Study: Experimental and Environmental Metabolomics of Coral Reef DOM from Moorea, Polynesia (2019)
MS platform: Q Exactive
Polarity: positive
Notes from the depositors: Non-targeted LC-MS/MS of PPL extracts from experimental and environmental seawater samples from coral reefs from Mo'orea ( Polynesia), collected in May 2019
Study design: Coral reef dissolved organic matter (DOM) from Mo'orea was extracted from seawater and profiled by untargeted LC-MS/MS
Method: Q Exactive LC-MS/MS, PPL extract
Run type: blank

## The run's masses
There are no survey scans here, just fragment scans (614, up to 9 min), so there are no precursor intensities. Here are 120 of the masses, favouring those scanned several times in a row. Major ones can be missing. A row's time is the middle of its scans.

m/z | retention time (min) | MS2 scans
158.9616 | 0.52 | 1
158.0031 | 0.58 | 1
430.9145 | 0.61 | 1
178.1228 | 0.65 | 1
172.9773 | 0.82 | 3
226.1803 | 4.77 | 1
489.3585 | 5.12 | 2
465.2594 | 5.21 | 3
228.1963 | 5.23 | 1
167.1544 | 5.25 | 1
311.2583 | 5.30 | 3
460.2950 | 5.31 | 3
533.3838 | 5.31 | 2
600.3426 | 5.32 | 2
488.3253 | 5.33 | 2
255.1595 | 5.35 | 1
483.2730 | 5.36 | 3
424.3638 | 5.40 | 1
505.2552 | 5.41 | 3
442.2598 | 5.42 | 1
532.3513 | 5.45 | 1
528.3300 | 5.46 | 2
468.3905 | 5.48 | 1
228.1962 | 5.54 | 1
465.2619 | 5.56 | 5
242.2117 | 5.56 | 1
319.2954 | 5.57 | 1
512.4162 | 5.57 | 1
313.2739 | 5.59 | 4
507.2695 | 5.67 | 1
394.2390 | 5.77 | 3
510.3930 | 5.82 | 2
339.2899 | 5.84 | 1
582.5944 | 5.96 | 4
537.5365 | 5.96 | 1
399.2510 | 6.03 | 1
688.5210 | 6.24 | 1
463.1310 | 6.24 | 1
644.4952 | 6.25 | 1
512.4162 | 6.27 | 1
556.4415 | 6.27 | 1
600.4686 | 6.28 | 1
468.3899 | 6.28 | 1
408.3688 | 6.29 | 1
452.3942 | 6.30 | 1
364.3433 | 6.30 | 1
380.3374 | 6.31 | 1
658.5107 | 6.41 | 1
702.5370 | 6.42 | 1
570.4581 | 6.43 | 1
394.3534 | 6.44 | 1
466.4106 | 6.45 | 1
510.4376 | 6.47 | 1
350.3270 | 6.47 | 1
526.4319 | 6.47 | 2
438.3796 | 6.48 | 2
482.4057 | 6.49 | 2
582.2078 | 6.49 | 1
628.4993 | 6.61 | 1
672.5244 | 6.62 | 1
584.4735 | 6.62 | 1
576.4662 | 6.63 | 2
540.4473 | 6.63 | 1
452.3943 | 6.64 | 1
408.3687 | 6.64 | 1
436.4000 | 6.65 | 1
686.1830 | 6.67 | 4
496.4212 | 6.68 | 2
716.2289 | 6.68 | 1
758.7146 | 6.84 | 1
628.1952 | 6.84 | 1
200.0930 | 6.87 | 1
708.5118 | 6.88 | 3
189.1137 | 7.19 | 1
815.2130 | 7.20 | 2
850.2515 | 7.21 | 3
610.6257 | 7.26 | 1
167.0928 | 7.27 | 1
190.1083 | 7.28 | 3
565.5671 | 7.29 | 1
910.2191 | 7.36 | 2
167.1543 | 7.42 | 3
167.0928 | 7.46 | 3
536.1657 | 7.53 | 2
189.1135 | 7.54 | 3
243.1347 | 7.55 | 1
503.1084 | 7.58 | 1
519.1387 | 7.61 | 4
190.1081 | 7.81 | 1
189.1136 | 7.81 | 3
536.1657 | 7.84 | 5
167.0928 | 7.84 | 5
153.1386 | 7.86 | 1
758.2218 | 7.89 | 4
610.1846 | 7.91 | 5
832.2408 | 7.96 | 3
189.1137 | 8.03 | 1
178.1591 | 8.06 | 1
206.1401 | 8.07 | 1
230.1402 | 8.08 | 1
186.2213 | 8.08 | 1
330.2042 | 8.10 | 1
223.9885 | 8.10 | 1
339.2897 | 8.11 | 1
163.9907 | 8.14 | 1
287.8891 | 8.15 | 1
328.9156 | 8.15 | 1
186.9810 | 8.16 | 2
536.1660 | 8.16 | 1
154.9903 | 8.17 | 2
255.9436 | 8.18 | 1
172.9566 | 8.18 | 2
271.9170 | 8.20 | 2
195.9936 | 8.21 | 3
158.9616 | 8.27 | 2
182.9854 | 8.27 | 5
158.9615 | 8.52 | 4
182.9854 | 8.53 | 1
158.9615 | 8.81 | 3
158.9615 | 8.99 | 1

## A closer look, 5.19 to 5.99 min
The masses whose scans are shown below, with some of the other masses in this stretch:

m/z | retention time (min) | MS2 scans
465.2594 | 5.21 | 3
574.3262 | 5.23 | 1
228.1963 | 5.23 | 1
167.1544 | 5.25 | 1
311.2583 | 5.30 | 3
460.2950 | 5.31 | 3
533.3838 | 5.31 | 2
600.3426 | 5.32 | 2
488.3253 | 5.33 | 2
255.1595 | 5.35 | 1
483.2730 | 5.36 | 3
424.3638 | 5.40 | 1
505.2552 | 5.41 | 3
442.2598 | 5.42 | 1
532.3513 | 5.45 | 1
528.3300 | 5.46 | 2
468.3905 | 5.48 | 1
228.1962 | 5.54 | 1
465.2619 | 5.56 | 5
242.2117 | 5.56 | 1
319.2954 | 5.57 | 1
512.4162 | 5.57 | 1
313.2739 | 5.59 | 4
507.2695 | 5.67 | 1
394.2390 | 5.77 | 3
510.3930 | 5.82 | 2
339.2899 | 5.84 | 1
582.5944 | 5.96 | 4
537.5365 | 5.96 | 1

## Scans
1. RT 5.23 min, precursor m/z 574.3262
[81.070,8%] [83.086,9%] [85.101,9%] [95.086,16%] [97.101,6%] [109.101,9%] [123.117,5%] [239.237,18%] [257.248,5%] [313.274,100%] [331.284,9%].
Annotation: A weak lead: SQMG 16:0, C25H48O11S, [M+NH4]+.
Annotated peaks:
81.070 C6H9+
83.086 C6H11+
85.101 C6H13+
95.086 C7H11+
97.101 C7H13+
109.101 C8H13+
123.117 C9H15+
239.237 C16H31O+
257.248 C16H33O2+
313.274 C19H37O3+
331.284 C19H39O4+

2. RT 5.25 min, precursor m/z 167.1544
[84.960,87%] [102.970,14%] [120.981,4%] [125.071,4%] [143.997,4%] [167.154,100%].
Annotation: Tentative composition C10H19N2+. This spectrum alone may not be enough to confirm it. Much of the strong signal is not assigned to this ion.

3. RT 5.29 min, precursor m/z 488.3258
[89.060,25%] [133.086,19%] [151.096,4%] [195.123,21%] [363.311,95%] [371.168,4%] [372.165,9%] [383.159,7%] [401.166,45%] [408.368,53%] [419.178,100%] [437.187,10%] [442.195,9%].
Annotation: Ion formula C22H50NO8S+; adduct and structure open. This scan alone may not settle the call.

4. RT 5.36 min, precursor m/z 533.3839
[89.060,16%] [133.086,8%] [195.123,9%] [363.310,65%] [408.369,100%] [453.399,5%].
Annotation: Fragments with one fitting formula: 133.086 C6H13O3+, 89.060 C4H9O2+. Often a marker: 89.060 (polyethylene glycol unit); isomers are possible. Formula: undetermined. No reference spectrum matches.

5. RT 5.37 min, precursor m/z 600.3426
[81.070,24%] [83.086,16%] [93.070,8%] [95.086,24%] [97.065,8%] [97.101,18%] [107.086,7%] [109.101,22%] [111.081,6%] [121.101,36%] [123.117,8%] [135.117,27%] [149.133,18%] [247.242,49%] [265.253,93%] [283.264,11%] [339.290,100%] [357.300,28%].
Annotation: A weak lead: SQMG 18:1, C27H50O11S, [M+NH4]+.
Annotated peaks:
81.070 C6H9+
83.086 C6H11+
93.070 C7H9+
95.086 C7H11+
97.065 C6H9O+
97.101 C7H13+
107.086 C8H11+
109.101 C8H13+
111.081 C7H11O+
121.101 C9H13+
123.117 C9H15+
135.117 C10H15+
149.133 C11H17+
247.242 C18H31+
265.253 C18H33O+
283.264 C18H35O2+
339.290 C21H39O3+
357.300 C21H41O4+

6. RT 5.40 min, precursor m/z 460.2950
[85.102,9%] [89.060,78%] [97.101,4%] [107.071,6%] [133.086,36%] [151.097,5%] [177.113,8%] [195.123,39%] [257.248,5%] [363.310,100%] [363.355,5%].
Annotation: Likely CCCCCCCCCCCCOCCOCCOCCOCCOS(=O)(=O)O or a close isomer (C20H42O8S, [M+NH4]+).
Annotated peaks:
85.102 C6H13+
89.060 C4H9O2+
97.101 C7H13+
107.071 C4H11O3+
133.086 C6H13O3+
151.097 C6H15O4+
177.113 C8H17O4+
195.123 C8H19O5+
257.248 C16H33O2+
363.310 C20H43O5+ loss of H3NO3S

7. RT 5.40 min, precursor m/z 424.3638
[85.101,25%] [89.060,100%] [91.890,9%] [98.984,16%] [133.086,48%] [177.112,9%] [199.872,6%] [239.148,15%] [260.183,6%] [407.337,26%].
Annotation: Likely Laureth-5, CCCCCCCCCCCCOCCOCCOCCOCCOCCO or a close isomer (C22H46O6, [M+NH4]+). Likely class: Organooxygen compounds.
Annotated peaks:
85.101 C6H13+
239.148 C10H23O6+ loss of C12H27N
407.337 C22H47O6+ loss of NH3

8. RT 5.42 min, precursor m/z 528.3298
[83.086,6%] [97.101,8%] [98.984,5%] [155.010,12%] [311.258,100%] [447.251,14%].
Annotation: Tentative formulas, best first: C24H51NO9P+ 0.76; C29H47NNaO6+ 0.11. The first would be C24H50NO9P as [M+H]+. If C24H51NO9P+: fragments: 447.251 C22H40O7P+, 311.258 C19H35O3+, 155.010 C3H8O5P+, 98.984 H4O4P+, 97.101 C7H13+, 83.086 C6H11+. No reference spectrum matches.

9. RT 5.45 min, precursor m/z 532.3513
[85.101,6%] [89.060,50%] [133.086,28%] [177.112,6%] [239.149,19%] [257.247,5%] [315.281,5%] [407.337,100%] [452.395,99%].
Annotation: C24H54NO9S+; most likely C24H50O9S as [M+NH4]+. No structure assigned. Likely class: Organic sulfuric acids and derivatives. This scan alone may not settle the call.
Candidates for C24H50O9S [M+NH4]+, with the chance of each:
CCCCCCCCCCCCCCOCCOCCOCCOCCOCCOS(=O)(=O)O 0.46
other 0.54
Annotated peaks:
85.101 C6H13+
89.060 C4H9O2+
133.086 C6H13O3+
177.112 C8H17O4+
239.149 C10H23O6+
257.247 C16H33O2+
407.337 C22H47O6+ loss of C2H7NO3S

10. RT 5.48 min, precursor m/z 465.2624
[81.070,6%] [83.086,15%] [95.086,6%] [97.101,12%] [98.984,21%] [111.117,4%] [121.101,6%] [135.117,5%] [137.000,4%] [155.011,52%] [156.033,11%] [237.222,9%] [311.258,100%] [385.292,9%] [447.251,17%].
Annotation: A weak lead: LPG 16:1, C22H43O9P, [M+H-H2O]+.
Annotated peaks:
81.070 C6H9+
83.086 C6H11+
95.086 C7H11+
97.101 C7H13+
98.984 H4O4P+
111.117 C8H15+
121.101 C9H13+
135.117 C10H15+
137.000 C3H6O4P+
155.011 C3H8O5P+
237.222 C16H29O+
311.258 C19H35O3+ loss of C3H7O5P
447.251 C22H40O7P+ loss of H2O

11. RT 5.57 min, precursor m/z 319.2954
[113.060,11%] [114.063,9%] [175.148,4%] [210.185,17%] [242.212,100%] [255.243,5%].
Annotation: Fragments with one fitting formula: 113.060 C6H9O2+. Tentative formulas, best first: C17H39N2O3+ 0.21. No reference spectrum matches.

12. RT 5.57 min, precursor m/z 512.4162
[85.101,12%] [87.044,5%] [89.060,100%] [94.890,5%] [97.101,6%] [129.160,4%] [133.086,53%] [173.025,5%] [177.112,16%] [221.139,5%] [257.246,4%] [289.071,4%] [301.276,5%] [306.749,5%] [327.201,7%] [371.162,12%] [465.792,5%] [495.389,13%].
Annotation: Tentatively Dodecylheptaglycol, CCCCCCCCCCCCOCCOCCOCCOCCOCCOCCOCCO or a related isomer (C26H54O8, [M+NH4]+).
Annotated peaks:
85.101 C6H13+
87.044 C4H7O2+
89.060 C4H9O2+
97.101 C7H13+
133.086 C6H13O3+
177.112 C8H17O4+
221.139 C10H21O5+
327.201 C14H31O8+ loss of C12H27N
495.389 C26H55O8+ loss of NH3

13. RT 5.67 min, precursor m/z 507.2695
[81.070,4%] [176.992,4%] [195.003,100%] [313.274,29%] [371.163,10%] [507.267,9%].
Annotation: Probably LPG 16:0, C22H45O9P, as [M+Na]+.
Annotated peaks:
81.070 C6H9+
176.992 C3H7NaO5P+
195.003 C3H9NaO6P+
313.274 C19H37O3+ loss of C3H8NaO6P
507.267 C22H45NaO9P+ precursor

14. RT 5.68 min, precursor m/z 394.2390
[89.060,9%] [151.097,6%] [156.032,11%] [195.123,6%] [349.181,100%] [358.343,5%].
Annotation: Precursor loses C2H7N to 349.181. Fragments with one fitting formula: 151.097 C6H15O4+, 89.060 C4H9O2+. Formula: undetermined. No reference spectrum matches.

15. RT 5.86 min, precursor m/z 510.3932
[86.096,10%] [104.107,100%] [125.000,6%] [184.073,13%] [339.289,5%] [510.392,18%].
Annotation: Probably LPC O-18:0, C26H56NO6P, as [M+H]+.
Annotated peaks:
86.096 C5H12N+
104.107 C5H14NO+
125.000 C2H6O4P+
184.073 C5H15NO4P+
510.392 C26H57NO6P+ precursor

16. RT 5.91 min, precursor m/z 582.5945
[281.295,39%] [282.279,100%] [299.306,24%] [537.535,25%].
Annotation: Tentatively N-[2-(hexadecanoylamino)ethyl]octadecanamide, CCCCCCCCCCCCCCCCCC(=O)NCCNC(=O)CCCCCCCCCCCCCCC or a related isomer (C36H72N2O2, [M+NH4]+).
Annotated peaks:
281.295 C18H37N2+
282.279 C18H36NO+
299.306 C18H39N2O+
537.535 C34H69N2O2+ loss of C2H7N

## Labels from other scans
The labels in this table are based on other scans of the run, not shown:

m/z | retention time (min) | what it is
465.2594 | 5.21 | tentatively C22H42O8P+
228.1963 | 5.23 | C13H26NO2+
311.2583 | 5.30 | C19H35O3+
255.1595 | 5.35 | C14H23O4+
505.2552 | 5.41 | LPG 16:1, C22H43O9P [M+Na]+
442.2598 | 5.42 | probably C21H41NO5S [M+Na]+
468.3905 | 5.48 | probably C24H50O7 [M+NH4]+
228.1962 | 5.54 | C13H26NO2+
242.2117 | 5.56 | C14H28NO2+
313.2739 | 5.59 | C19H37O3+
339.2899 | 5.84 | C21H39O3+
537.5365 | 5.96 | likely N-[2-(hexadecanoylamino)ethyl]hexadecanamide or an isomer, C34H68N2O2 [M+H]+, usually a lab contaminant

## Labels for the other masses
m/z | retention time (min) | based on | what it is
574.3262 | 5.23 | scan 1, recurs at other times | tentatively SQMG 16:0, C25H48O11S [M+NH4]+ (perhaps background, or a peak's tail)
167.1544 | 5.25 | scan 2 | tentatively C10H19N2+ (the spectrum may be mixed)
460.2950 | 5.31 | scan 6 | likely CCCCCCCCCCCCOCCOCCOCCOCCOS(=O)(=O)O or an isomer, C20H42O8S [M+NH4]+, usually a lab contaminant
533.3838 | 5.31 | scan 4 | not assigned
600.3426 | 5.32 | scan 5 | tentatively SQMG 18:1, C27H50O11S [M+NH4]+
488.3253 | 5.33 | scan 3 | probably C22H50NO8S+
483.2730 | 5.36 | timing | probably [M+H]+ of the molecule that gives 505.2552 (LPG 16:1)
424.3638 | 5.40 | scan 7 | likely Laureth-5 or an isomer, C22H46O6 [M+NH4]+, usually a lab contaminant
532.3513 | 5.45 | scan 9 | probably C24H50O9S [M+NH4]+
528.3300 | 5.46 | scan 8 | not assigned
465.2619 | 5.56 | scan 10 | tentatively LPG 16:1, C22H43O9P [M+H-H2O]+
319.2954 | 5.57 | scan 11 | not assigned
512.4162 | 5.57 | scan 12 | tentatively Dodecylheptaglycol or an isomer, C26H54O8 [M+NH4]+, usually a lab contaminant
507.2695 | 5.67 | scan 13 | likely LPG 16:0, C22H45O9P [M+Na]+
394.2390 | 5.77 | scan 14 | not assigned
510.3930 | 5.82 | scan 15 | likely LPC O-18:0, C26H56NO6P [M+H]+
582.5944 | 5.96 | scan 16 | tentatively N-[2-(hexadecanoylamino)ethyl]octadecanamide or an isomer, C36H72N2O2 [M+NH4]+, usually a lab contaminant

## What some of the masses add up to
- At 5.41 min, 2 masses probably come from one molecule, LPG 16:1 (C22H43O9P): 505.2552 [M+Na]+ and 483.2730 [M+H]+.